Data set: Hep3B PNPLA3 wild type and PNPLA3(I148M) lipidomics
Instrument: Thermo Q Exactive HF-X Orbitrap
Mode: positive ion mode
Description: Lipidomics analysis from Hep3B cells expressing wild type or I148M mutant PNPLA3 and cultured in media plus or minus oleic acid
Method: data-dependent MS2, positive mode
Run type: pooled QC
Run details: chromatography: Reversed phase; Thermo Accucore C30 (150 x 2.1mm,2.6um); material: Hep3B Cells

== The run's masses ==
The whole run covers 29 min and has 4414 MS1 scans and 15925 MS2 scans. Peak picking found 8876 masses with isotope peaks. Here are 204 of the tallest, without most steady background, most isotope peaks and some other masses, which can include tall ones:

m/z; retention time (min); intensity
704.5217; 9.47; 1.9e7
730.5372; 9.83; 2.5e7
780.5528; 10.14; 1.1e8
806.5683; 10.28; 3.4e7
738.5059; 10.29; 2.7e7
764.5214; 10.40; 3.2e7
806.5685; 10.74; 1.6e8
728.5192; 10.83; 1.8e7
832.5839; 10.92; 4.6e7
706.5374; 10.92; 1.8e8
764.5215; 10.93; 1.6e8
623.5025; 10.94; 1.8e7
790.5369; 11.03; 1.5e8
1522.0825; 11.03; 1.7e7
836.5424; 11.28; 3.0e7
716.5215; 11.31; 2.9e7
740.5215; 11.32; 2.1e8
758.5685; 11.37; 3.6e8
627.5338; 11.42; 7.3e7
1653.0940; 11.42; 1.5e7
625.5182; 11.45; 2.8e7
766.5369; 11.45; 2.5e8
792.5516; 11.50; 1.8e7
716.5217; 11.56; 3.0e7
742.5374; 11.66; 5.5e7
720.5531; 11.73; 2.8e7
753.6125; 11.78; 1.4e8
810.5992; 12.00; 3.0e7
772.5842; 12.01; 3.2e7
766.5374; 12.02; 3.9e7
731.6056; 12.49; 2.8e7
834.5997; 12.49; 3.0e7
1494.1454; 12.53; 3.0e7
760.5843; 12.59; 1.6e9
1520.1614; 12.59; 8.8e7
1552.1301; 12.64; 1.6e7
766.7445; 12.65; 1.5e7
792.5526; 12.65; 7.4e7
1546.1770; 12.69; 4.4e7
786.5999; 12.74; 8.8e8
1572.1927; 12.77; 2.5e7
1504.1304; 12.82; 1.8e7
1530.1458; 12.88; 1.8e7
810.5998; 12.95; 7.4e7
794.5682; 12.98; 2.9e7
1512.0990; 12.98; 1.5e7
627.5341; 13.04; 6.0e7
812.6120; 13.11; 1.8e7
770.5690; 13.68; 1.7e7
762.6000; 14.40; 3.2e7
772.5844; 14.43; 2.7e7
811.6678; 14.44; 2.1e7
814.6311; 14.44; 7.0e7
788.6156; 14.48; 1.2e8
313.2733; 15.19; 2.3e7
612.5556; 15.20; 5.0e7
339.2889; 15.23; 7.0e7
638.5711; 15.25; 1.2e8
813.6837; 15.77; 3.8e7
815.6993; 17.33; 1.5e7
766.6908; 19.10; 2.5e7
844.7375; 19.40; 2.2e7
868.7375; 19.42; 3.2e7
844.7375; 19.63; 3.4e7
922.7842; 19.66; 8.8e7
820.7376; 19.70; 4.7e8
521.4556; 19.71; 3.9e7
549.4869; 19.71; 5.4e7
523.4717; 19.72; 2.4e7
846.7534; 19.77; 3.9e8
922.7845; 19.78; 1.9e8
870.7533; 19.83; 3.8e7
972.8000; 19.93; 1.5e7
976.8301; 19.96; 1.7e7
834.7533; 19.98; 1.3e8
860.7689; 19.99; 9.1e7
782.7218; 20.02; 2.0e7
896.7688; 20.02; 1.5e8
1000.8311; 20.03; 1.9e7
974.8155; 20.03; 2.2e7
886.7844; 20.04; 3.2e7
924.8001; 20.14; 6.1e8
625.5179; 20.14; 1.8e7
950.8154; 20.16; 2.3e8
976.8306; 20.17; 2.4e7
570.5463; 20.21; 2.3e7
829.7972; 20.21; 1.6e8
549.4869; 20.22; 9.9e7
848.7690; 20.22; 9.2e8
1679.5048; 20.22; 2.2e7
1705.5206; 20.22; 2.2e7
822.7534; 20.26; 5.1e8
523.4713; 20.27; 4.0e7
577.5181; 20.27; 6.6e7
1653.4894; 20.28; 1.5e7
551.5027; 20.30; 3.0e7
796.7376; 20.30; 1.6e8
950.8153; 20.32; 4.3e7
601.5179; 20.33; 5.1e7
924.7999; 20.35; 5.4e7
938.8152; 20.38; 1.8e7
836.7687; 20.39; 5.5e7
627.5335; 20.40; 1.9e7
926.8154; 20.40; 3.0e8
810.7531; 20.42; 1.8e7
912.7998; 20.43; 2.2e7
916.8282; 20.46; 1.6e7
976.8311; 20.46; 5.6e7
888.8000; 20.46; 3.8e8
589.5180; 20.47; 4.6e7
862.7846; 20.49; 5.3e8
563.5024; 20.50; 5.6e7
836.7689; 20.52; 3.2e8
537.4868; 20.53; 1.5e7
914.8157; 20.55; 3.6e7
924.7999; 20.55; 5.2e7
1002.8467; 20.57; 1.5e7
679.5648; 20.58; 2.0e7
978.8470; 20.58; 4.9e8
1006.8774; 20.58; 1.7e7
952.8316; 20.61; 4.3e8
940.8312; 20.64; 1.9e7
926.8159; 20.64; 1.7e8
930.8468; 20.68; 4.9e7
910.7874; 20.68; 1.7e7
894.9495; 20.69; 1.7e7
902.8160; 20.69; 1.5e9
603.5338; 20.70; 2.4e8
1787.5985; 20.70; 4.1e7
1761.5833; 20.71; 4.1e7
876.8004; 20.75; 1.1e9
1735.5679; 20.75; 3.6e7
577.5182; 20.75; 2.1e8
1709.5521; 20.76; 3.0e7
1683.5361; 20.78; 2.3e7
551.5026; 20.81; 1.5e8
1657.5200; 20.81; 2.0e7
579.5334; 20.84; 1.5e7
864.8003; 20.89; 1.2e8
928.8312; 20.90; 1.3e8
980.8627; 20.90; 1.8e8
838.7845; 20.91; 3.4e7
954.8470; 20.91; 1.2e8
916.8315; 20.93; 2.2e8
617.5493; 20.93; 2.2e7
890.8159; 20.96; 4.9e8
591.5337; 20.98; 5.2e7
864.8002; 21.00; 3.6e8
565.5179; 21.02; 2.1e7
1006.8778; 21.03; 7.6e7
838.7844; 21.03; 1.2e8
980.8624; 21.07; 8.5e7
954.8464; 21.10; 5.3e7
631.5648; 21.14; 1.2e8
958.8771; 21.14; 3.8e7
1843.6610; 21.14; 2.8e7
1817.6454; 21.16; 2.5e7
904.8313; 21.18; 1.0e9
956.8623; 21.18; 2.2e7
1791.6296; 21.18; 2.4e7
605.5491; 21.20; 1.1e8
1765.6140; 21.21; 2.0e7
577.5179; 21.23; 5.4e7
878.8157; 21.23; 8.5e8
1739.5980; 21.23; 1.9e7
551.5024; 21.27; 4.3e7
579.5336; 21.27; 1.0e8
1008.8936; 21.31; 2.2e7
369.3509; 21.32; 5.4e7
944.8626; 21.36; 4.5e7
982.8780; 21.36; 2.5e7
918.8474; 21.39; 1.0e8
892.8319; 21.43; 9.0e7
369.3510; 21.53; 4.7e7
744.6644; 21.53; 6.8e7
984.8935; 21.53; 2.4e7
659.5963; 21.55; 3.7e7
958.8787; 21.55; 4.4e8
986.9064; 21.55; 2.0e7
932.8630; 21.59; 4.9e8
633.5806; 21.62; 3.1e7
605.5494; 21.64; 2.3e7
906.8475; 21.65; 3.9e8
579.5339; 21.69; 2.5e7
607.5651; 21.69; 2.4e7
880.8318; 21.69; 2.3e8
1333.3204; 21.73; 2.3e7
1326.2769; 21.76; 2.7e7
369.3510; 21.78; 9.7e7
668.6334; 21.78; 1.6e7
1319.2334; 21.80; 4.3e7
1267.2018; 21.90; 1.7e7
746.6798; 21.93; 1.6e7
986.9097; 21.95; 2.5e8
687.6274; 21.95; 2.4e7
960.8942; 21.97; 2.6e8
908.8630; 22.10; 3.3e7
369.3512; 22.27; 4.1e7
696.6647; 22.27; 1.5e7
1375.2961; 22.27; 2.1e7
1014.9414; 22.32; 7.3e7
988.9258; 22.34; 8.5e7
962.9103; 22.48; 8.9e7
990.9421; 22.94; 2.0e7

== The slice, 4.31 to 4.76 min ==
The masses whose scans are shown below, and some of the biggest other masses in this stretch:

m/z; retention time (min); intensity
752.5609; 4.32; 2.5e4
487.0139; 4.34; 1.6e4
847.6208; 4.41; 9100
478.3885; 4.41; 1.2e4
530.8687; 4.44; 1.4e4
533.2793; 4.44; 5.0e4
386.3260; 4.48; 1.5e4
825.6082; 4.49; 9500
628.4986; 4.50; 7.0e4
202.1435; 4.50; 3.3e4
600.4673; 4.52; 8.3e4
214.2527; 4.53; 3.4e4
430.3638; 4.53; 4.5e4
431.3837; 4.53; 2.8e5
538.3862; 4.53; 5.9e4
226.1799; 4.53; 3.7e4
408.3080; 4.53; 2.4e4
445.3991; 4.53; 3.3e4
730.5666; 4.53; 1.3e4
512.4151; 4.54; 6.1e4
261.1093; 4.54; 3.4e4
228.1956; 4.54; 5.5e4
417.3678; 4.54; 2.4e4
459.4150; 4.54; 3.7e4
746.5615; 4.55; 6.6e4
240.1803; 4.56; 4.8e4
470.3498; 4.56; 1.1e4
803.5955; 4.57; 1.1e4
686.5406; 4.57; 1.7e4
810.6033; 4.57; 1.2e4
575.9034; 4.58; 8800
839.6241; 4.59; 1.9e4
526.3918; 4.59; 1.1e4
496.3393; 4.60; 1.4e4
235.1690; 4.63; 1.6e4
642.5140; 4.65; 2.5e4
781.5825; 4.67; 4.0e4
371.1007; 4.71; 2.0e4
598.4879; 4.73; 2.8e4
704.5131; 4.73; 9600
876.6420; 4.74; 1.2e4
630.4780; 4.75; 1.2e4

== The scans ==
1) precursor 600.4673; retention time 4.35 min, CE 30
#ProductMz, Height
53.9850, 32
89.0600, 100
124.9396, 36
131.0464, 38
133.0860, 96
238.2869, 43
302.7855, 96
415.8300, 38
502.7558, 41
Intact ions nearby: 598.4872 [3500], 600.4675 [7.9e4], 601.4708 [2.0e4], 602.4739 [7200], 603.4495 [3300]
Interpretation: [M+NH4]+ of C30H62O10; a weak lead is Polidocanol, CCCCCCCCCCCCOCCOCCOCCOCCOCCOCCOCCOCCOCCO or something close to it. Some main peaks are unassigned, so the spectrum may be mixed.

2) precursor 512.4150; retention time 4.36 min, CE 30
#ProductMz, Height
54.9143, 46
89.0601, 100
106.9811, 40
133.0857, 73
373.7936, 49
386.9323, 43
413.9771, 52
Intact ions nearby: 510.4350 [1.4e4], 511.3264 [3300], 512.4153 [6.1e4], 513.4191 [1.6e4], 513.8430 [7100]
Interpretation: Tentative composition C26H58NO8+. Some main peaks are unassigned, so the spectrum may be mixed.

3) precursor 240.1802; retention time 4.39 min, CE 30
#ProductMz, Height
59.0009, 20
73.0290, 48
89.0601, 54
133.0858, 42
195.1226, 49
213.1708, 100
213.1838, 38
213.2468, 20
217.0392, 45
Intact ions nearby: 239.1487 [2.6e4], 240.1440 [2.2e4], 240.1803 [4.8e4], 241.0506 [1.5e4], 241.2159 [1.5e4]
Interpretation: Tentative composition C10H26NO5+. The call may need more than this one scan. The spectrum may be mixed.

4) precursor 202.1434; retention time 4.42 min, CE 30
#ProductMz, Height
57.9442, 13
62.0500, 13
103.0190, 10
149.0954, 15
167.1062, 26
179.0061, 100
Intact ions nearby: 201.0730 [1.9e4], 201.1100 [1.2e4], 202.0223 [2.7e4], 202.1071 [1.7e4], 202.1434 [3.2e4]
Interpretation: Ion formula C10H20NO3+; adduct and structure open. This scan alone may not settle the call. The spectrum may be mixed.

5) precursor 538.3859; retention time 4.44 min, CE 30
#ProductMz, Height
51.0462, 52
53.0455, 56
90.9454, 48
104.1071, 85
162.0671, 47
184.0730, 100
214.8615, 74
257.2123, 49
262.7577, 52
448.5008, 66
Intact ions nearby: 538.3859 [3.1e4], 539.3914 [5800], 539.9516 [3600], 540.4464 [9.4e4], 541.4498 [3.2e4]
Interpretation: lysophosphatidylcholine; LPC 19:0; C27H56NO7P; [M+H]+. The spectrum gives chain length, not branching or attachment site.
Peaks:
m/z 104.1071 C5H14NO+
m/z 162.0671 C10H10O2+•
m/z 184.0730 C5H15NO4P+
m/z 257.2123 C15H29O3+

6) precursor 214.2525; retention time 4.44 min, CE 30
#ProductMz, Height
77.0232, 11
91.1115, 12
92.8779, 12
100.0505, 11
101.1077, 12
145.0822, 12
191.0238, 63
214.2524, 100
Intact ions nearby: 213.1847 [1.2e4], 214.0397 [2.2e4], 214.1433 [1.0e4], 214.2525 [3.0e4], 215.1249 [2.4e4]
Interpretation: Tentative composition C14H32N+. Some main peaks are unassigned, so the spectrum may be mixed. The spectrum may be mixed.

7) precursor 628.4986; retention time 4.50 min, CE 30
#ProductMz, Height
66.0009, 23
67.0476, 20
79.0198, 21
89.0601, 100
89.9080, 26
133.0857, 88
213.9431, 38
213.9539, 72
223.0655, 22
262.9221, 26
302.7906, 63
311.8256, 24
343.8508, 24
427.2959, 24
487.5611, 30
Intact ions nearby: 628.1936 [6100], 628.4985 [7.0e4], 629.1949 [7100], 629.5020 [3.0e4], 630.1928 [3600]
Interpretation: Tentative composition C32H70NO10+. Some main peaks are unassigned, so the spectrum may be mixed.

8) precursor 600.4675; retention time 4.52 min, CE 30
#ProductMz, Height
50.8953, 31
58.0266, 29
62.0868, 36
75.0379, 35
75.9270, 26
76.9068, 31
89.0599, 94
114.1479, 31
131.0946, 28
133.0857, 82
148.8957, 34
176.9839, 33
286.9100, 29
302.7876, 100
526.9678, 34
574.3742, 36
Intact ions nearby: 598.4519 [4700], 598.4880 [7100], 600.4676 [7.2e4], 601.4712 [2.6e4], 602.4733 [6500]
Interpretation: Ion formula C30H66NO10+; adduct and structure open. Some main peaks are unassigned, so the spectrum may be mixed.

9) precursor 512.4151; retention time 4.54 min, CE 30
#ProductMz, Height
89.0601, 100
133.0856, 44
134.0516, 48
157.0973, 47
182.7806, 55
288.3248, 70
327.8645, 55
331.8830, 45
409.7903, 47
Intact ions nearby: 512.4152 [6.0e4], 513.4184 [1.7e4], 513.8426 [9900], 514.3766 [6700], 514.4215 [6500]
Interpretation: Tentative composition C26H58NO8+. Some main peaks are unassigned, so the spectrum may be mixed.

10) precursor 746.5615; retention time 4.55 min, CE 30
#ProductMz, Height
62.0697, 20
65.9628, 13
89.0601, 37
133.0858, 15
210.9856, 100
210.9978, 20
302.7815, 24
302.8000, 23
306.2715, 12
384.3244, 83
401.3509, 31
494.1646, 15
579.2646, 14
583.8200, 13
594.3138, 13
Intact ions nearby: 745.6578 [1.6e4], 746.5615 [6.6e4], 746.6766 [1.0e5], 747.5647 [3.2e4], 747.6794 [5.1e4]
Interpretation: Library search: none. No confident formula. The spectrum may be mixed.

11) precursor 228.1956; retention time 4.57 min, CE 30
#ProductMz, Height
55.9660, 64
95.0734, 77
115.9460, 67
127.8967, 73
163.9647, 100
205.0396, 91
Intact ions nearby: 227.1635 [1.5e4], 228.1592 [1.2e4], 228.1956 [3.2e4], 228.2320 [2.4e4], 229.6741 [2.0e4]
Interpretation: Tentative composition C13H26NO2+. The spectrum may be mixed.

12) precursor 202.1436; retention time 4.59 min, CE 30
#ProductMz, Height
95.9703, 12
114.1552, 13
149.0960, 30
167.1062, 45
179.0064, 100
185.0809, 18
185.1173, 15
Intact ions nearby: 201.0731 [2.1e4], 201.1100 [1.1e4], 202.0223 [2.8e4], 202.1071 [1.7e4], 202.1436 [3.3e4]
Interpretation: C10H20NO3+; most likely C10H16O3 as [M+NH4]+. No structure assigned. The spectrum may be mixed.

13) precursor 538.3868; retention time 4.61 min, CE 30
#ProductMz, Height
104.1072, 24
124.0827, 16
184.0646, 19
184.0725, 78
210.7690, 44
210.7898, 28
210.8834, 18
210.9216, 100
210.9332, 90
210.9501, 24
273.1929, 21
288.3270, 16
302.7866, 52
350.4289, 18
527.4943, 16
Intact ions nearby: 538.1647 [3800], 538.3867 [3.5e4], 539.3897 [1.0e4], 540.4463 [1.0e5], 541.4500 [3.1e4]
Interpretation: [M+H]+ of LPC 19:0, C27H56NO7P (rule-based lipid annotation). The spectrum gives chain length, not branching or attachment site.
Peaks:
m/z 104.1072 C5H14NO+

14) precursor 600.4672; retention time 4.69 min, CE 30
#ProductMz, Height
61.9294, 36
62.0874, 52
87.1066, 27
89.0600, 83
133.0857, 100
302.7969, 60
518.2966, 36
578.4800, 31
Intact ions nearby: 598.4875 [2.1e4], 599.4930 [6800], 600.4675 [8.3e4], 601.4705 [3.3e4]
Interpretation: [M+NH4]+ of C30H62O10; a weak lead is Polidocanol, CCCCCCCCCCCCOCCOCCOCCOCCOCCOCCOCCOCCOCCO or something close to it. Some main peaks are unassigned, so the spectrum may be mixed.

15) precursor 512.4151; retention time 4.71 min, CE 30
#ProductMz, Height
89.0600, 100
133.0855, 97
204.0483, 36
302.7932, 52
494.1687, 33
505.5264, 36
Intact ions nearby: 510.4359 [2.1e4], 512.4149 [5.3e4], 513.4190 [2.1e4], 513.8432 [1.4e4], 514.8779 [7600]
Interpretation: Tentative composition C26H58NO8+. (p = 0.69).
Candidates for C26H54O8 [M+NH4]+, with the chance of each:
Dodecylheptaglycol, CCCCCCCCCCCCOCCOCCOCCOCCOCCOCCOCCO (39%)
CCCCCCOCCOCCOCCOCCOCCOCCOCCOCCCCCC (5%)
CCCCCCCOCCOCCOCCOCCOCCOCCOCCOCCCCC (4%)
something else (52%)
Peaks:
m/z 89.0600 C4H9O2+
m/z 133.0855 C6H13O3+

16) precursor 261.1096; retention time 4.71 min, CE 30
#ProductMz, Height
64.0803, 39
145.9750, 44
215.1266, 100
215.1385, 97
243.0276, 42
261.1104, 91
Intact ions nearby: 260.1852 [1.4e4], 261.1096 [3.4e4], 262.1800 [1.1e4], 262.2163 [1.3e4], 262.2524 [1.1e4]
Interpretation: Ion formula C10H22KO5+; adduct and structure open. Another ion of the same compound would help confirm this. Some main peaks are unassigned, so the spectrum may be mixed.

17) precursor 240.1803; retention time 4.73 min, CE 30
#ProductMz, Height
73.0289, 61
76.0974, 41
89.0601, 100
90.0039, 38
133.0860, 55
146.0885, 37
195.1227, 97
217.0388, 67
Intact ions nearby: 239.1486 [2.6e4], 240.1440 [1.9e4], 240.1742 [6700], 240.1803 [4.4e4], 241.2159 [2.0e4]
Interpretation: Likely 3,6,9,12-Tetraoxatetradecan-1-ol, CCOCCOCCOCCOCCO (C10H22O5, [M+NH4]+). (p = 0.72) Likely class: Organooxygen compounds. The spectrum may be mixed.
Candidates for C10H22O5 [M+NH4]+, with the chance of each:
3,6,9,12-Tetraoxatetradecan-1-ol, CCOCCOCCOCCOCCO (72%)
something else (28%)
Peaks:
m/z 73.0289 C3H5O2+
m/z 89.0601 C4H9O2+
m/z 195.1227 C8H19O5+ (C2H7N lost)

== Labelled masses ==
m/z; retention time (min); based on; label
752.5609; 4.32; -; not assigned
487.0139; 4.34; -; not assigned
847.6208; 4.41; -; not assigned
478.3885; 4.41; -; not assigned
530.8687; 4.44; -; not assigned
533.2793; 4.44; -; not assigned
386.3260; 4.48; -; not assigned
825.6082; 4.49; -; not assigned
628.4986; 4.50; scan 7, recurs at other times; tentatively C32H70NO10+ (the spectrum may be mixed) (perhaps background, or a peak's tail)
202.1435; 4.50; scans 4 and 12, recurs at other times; probably C10H16O3 [M+NH4]+ (the spectrum may be mixed) (perhaps background, or a peak's tail)
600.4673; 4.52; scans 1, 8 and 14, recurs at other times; tentatively Polidocanol or an isomer, C30H62O10 [M+NH4]+ (the spectrum may be mixed), usually a lab contaminant (perhaps background, or a peak's tail)
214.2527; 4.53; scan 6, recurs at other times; tentatively C14H32N+ (the spectrum may be mixed) (perhaps background, or a peak's tail)
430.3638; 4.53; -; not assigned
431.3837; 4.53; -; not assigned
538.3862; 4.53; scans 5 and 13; LPC 19:0, C27H56NO7P [M+H]+
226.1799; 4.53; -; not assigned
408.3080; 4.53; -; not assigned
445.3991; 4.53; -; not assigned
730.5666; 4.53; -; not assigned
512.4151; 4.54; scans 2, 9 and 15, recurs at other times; tentatively C26H58NO8+ (the spectrum may be mixed) (perhaps background, or a peak's tail)
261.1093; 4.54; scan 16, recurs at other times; probably C10H22KO5+ (the spectrum may be mixed) (perhaps background, or a peak's tail)
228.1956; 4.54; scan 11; tentatively C13H26NO2+ (the spectrum may be mixed)
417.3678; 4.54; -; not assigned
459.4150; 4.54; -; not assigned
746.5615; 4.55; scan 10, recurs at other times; not assigned (perhaps background, or a peak's tail)
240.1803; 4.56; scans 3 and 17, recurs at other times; likely 3,6,9,12-Tetraoxatetradecan-1-ol, C10H22O5 [M+NH4]+ (the spectrum may be mixed), usually a lab contaminant (perhaps background, or a peak's tail)
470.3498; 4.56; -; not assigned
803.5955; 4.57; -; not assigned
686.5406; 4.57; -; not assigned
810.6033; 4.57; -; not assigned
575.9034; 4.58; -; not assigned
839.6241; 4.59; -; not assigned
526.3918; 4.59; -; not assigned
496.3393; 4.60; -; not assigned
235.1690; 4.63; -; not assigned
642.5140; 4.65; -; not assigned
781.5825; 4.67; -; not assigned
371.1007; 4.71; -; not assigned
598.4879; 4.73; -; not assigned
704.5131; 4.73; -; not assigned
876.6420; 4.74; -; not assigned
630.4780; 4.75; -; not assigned